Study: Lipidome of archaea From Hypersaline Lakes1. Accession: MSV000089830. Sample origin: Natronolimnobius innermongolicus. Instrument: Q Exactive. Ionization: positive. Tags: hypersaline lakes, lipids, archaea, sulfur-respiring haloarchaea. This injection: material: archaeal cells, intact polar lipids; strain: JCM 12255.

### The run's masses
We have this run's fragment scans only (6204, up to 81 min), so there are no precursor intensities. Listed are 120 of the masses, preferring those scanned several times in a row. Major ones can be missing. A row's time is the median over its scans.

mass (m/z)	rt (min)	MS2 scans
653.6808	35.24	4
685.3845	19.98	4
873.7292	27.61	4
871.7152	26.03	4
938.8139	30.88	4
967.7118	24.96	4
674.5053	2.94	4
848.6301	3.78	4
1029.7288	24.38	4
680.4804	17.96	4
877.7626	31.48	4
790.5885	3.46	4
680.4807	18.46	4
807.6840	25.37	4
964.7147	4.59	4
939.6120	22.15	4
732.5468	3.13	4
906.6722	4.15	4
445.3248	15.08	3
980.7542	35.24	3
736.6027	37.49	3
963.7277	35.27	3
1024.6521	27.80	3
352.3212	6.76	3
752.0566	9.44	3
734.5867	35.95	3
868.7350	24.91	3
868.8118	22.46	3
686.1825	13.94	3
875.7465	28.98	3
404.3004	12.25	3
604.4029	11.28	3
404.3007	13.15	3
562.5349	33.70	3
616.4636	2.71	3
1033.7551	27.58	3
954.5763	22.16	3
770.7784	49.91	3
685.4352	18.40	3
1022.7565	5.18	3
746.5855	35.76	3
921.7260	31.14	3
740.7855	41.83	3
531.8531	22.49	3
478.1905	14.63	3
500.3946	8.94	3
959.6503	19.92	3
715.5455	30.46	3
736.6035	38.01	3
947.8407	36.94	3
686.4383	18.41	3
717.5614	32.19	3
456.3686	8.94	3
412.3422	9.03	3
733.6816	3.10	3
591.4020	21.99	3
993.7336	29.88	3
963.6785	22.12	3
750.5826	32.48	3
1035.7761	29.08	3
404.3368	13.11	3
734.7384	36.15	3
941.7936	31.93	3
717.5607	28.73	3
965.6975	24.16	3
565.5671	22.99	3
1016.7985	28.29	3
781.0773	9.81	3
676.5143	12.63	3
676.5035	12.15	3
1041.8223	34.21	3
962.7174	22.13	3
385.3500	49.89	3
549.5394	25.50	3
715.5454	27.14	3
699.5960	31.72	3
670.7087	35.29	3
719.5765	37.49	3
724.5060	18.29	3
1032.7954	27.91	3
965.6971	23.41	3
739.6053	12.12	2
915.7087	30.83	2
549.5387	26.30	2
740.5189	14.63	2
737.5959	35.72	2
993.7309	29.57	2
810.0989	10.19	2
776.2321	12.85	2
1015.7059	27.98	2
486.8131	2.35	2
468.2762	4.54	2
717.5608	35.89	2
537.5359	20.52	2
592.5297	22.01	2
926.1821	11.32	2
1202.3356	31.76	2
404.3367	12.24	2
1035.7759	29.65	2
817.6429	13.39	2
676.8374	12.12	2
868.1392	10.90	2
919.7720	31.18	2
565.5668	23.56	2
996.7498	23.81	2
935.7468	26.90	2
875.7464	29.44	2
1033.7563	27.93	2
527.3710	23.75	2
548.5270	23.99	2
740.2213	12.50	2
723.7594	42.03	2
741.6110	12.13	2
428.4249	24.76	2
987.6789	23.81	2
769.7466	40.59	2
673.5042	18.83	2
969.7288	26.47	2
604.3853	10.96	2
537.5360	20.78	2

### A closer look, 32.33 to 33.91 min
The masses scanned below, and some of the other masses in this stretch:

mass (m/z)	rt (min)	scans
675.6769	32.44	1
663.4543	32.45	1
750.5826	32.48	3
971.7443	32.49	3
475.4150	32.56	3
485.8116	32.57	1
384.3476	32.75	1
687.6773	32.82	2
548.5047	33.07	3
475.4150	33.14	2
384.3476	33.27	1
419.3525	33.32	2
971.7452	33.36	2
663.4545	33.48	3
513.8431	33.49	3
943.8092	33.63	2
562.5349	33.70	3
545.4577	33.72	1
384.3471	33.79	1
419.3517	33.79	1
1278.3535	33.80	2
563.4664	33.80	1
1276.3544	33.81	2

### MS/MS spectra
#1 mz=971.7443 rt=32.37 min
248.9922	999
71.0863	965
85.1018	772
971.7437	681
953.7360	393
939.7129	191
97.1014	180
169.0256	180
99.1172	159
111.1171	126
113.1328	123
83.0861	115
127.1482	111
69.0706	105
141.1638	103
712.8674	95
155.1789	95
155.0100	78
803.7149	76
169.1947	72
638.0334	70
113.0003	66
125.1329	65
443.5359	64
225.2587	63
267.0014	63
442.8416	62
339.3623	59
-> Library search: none. No formula scored well. Neutral losses: H2O to 953.7360. Low-mass fragments fit 169.0256 C6H5N2O4+, 127.1482 C9H19+, 125.1329 C9H17+, 113.1328 C8H17+, 111.1171 C8H15+, 99.1172 C7H15+, 97.1014 C7H13+, 85.1018 C6H13+, 83.0861 C6H11+, 71.0863 C5H11+, 69.0706 C5H9+.

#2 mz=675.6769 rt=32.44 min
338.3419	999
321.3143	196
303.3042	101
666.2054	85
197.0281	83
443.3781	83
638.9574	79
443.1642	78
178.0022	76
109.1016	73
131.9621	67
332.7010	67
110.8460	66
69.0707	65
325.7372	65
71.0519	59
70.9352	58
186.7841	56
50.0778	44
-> The ion is C44H87N2O2+. A better scan would help confirm this.

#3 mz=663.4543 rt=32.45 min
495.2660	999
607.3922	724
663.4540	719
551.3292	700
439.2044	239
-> [M+H]+ of C42H63O4P, probably Tris(2,4-di-tert-butylphenyl)phosphate, CC(C)(C)c1ccc(OP(=O)(Oc2ccc(C(C)(C)C)cc2C(C)(C)C)Oc2ccc(C(C)(C)C)cc2C(C)(C)C)c(C(C)(C)C)c1.

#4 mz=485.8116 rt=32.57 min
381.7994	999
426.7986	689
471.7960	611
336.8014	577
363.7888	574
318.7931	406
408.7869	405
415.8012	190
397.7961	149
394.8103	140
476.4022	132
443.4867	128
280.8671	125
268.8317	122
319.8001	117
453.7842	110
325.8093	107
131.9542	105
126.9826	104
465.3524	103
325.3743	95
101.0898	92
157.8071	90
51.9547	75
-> Likely inorganic or metal-containing ion. (p = 0.80)

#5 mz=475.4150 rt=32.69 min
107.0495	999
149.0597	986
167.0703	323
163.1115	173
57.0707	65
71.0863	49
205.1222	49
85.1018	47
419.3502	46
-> [M+H]+ of C31H54O3; probably octadecyl 3-(3-tert-butyl-4-hydroxyphenyl)propanoate, CCCCCCCCCCCCCCCCCCOC(=O)CCc1ccc(O)c(C(C)(C)C)c1 or a near isomer. (p = 0.71). Class: Fatty Acyls.
Fragment ions: 57.0707 C4H9+ | 71.0863 C5H11+ | 85.1018 C6H13+ | 107.0495 C7H7O+ | 149.0597 C9H9O2+ | 167.0703 C9H11O3+

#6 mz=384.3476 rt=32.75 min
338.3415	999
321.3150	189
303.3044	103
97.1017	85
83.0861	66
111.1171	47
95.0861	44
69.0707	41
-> The ion is C23H46NO3+.

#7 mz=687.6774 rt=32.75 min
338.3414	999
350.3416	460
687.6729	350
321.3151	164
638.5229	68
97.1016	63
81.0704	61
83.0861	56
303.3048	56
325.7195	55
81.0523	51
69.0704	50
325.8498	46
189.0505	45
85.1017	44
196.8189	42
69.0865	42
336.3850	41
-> Tentative composition C45H87N2O2+. A better scan would help confirm this.

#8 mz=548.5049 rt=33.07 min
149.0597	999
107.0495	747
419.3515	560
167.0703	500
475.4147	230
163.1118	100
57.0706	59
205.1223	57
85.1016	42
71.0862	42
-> [M+NH4]+ of C35H62O3; probably Irganox 1076, CCCCCCCCCCCCCCCCCCOC(=O)CCc1cc(C(C)(C)C)c(O)c(C(C)(C)C)c1 or a near isomer. (p = 0.73). Class: Fatty Acyls.
Fragment ions: 57.0706 C4H9+ | 71.0862 C5H11+ | 85.1016 C6H13+ | 107.0495 C7H7O+ | 149.0597 C9H9O2+ | 163.1118 C11H15O+ | 167.0703 C9H11O3+

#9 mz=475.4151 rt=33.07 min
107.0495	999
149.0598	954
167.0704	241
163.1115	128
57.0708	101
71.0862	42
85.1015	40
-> [M+H]+ of C31H54O3; probably octadecyl 3-(3-tert-butyl-4-hydroxyphenyl)propanoate, CCCCCCCCCCCCCCCCCCOC(=O)CCc1ccc(O)c(C(C)(C)C)c1 or a near isomer. (p = 0.71). Class: Fatty Acyls.
Fragment ions: 57.0708 C4H9+ | 71.0862 C5H11+ | 85.1015 C6H13+ | 107.0495 C7H7O+ | 149.0598 C9H9O2+ | 167.0704 C9H11O3+

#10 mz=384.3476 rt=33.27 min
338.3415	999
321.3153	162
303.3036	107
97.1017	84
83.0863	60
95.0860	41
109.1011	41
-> The ion is C23H46NO3+.

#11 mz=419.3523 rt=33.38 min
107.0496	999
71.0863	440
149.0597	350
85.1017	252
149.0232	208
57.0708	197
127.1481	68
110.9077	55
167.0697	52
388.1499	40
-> C27H47O3+; most likely C27H46O3 as [M+H]+. No structure assigned. (p = 0.99). Class: Fatty Acyls.
Structure candidates for C27H46O3 [M+H]+, most likely first: 0.29 octadecyl 3-(4-hydroxyphenyl)propanoate, CCCCCCCCCCCCCCCCCCOC(=O)CCc1ccc(O)cc1 | 0.71 something else
Fragment ions: 57.0708 C4H9+ | 71.0863 C5H11+ | 85.1017 C6H13+ | 107.0496 C7H7O+ | 127.1481 C9H19+ | 149.0597 C9H9O2+

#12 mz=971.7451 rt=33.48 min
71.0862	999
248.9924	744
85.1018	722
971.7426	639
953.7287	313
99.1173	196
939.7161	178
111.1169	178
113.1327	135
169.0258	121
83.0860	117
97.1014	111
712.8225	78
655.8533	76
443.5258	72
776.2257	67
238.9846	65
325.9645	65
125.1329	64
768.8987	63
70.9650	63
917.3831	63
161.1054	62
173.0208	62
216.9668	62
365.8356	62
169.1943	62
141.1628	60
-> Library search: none. No formula scored well. Low-mass fragments fit 169.0258 C6H5N2O4+, 125.1329 C9H17+, 113.1327 C8H17+, 111.1169 C8H15+, 99.1173 C7H15+, 97.1014 C7H13+, 85.1018 C6H13+, 83.0860 C6H11+, 71.0862 C5H11+.

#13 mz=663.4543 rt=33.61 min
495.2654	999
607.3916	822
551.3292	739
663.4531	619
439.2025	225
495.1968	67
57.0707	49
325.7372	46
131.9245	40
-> Tentative composition C42H64O4P+. This spectrum alone may not be enough to confirm it.

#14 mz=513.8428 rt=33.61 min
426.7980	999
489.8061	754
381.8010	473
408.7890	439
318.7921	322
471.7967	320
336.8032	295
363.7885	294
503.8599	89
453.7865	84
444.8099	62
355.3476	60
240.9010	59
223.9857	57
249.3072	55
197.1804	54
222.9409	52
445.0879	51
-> Likely inorganic or metal-containing ion. (p = 0.80)

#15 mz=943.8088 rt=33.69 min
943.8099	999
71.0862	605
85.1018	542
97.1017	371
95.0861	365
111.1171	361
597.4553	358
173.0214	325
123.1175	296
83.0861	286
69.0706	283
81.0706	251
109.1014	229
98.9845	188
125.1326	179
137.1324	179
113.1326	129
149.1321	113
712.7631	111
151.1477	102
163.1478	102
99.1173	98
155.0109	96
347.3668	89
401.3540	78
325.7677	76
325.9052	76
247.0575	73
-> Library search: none. No formula scored well. Low-mass fragments fit 125.1326 C9H17+, 123.1175 C9H15+, 113.1326 C8H17+, 111.1171 C8H15+, 109.1014 C8H13+, 99.1173 C7H15+, 97.1017 C7H13+, 95.0861 C7H11+, 85.1018 C6H13+, 83.0861 C6H11+, 81.0706 C6H9+, 71.0862 C5H11+, 69.0706 C5H9+.

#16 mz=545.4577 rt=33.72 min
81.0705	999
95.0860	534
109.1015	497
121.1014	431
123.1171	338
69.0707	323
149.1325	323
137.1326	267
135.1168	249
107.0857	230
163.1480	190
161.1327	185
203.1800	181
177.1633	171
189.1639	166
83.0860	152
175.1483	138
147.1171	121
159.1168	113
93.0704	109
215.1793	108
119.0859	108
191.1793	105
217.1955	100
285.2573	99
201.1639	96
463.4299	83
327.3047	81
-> Tentative composition C35H61O4+. (p = 0.70).
Fragment ions: 69.0707 C5H9+ | 81.0705 C6H9+ | 83.0860 C6H11+ | 93.0704 C7H9+ | 95.0860 C7H11+ | 107.0857 C8H11+ | 109.1015 C8H13+ | 119.0859 C9H11+ | 121.1014 C9H13+ | 123.1171 C9H15+ | 135.1168 C10H15+ | 137.1326 C10H17+ | 147.1171 C11H15+ | 149.1325 C11H17+ | 159.1168 C12H15+ | 161.1327 C12H17+ | 163.1480 C12H19+ | 175.1483 C13H19+ | 189.1639 C14H21+ | 201.1639 C15H21+ | 203.1800 C15H23+ | 217.1955 C16H25+

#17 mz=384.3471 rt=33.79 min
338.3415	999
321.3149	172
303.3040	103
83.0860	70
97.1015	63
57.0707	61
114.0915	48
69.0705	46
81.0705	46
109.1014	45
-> The ion is C23H46NO3+.

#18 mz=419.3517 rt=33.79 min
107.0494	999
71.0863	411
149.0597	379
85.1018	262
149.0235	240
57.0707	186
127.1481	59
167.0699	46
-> C27H47O3+; most likely C27H46O3 as [M+H]+. No structure assigned. (p = 0.99). Class: Fatty Acyls.
Structure candidates for C27H46O3 [M+H]+, most likely first: 0.29 octadecyl 3-(4-hydroxyphenyl)propanoate, CCCCCCCCCCCCCCCCCCOC(=O)CCc1ccc(O)cc1 | 0.71 something else
Fragment ions: 57.0707 C4H9+ | 71.0863 C5H11+ | 85.1018 C6H13+ | 107.0494 C7H7O+ | 127.1481 C9H19+ | 149.0597 C9H9O2+

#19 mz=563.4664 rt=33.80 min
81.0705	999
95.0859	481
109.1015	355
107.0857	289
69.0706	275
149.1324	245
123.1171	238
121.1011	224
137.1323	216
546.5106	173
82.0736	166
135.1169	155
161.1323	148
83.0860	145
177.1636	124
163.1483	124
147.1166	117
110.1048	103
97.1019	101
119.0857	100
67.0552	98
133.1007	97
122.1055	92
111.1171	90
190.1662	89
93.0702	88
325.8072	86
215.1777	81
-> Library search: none. Formula candidates: C35H63O5+, score 0.51. Top candidate: [M+H]+ of C35H62O5. Under C35H63O5+: peaks explained: 163.1483 C12H19+, 161.1323 C12H17+, 149.1324 C11H17+, 147.1166 C11H15+, 137.1323 C10H17+, 135.1169 C10H15+, 123.1171 C9H15+, 121.1011 C9H13+, 119.0857 C9H11+, 111.1171 C8H15+, 109.1015 C8H13+, 107.0857 C8H11+, 97.1019 C7H13+, 95.0859 C7H11+, 93.0702 C7H9+, 83.0860 C6H11+, 81.0705 C6H9+, 69.0706 C5H9+, 67.0552 C5H7+.

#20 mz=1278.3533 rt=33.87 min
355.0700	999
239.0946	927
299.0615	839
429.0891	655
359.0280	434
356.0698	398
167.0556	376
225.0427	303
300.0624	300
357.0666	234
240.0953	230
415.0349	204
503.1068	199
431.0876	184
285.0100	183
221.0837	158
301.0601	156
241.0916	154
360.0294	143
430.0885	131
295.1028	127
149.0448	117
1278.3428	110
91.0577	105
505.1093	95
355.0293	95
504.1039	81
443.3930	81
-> Likely siloxane background ion. (p = 0.95)

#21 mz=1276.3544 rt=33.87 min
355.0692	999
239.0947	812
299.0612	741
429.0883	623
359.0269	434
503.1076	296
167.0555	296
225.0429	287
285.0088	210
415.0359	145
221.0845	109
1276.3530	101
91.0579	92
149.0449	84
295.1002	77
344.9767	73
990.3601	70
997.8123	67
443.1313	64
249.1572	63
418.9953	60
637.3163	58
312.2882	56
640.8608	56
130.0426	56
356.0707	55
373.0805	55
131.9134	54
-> Likely siloxane background ion. (p = 0.95)

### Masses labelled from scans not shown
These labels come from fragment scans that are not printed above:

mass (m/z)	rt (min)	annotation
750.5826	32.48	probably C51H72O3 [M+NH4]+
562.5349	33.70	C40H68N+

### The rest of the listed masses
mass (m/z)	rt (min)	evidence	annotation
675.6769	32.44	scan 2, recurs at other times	probably C44H87N2O2+ (perhaps background, or a peak's tail)
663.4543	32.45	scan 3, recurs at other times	likely Tris(2,4-di-tert-butylphenyl)phosphate, C42H63O4P [M+H]+, usually a lab contaminant (perhaps background, or a peak's tail)
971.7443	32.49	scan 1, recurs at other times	unknown (perhaps background, or a peak's tail)
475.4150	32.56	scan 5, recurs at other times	likely octadecyl 3-(3-tert-butyl-4-hydroxyphenyl)propanoate or an isomer, C31H54O3 [M+H]+, usually a lab contaminant (perhaps background, or a peak's tail)
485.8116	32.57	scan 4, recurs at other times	probably an inorganic or metal-containing ion (perhaps background, or a peak's tail)
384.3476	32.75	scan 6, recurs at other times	probably C23H46NO3+ (perhaps background, or a peak's tail)
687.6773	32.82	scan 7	tentatively C45H87N2O2+
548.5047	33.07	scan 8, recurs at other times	likely Irganox 1076 or an isomer, C35H62O3 [M+NH4]+, usually a lab contaminant (perhaps background, or a peak's tail)
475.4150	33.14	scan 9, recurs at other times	likely octadecyl 3-(3-tert-butyl-4-hydroxyphenyl)propanoate or an isomer, C31H54O3 [M+H]+, usually a lab contaminant (perhaps background, or a peak's tail)
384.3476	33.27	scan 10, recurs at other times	probably C23H46NO3+ (perhaps background, or a peak's tail)
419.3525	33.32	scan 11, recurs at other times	probably C27H46O3 [M+H]+ (perhaps background, or a peak's tail)
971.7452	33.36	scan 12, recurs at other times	unknown (perhaps background, or a peak's tail)
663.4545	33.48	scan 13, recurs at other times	tentatively C42H64O4P+ (perhaps background, or a peak's tail)
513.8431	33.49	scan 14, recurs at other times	probably an inorganic or metal-containing ion (perhaps background, or a peak's tail)
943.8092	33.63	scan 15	unknown
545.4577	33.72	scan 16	tentatively C35H61O4+
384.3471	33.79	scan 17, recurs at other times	probably C23H46NO3+ (perhaps background, or a peak's tail)
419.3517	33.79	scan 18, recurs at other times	probably C27H46O3 [M+H]+ (perhaps background, or a peak's tail)
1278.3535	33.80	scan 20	probably a siloxane background ion
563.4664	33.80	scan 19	unknown
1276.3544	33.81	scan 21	probably a siloxane background ion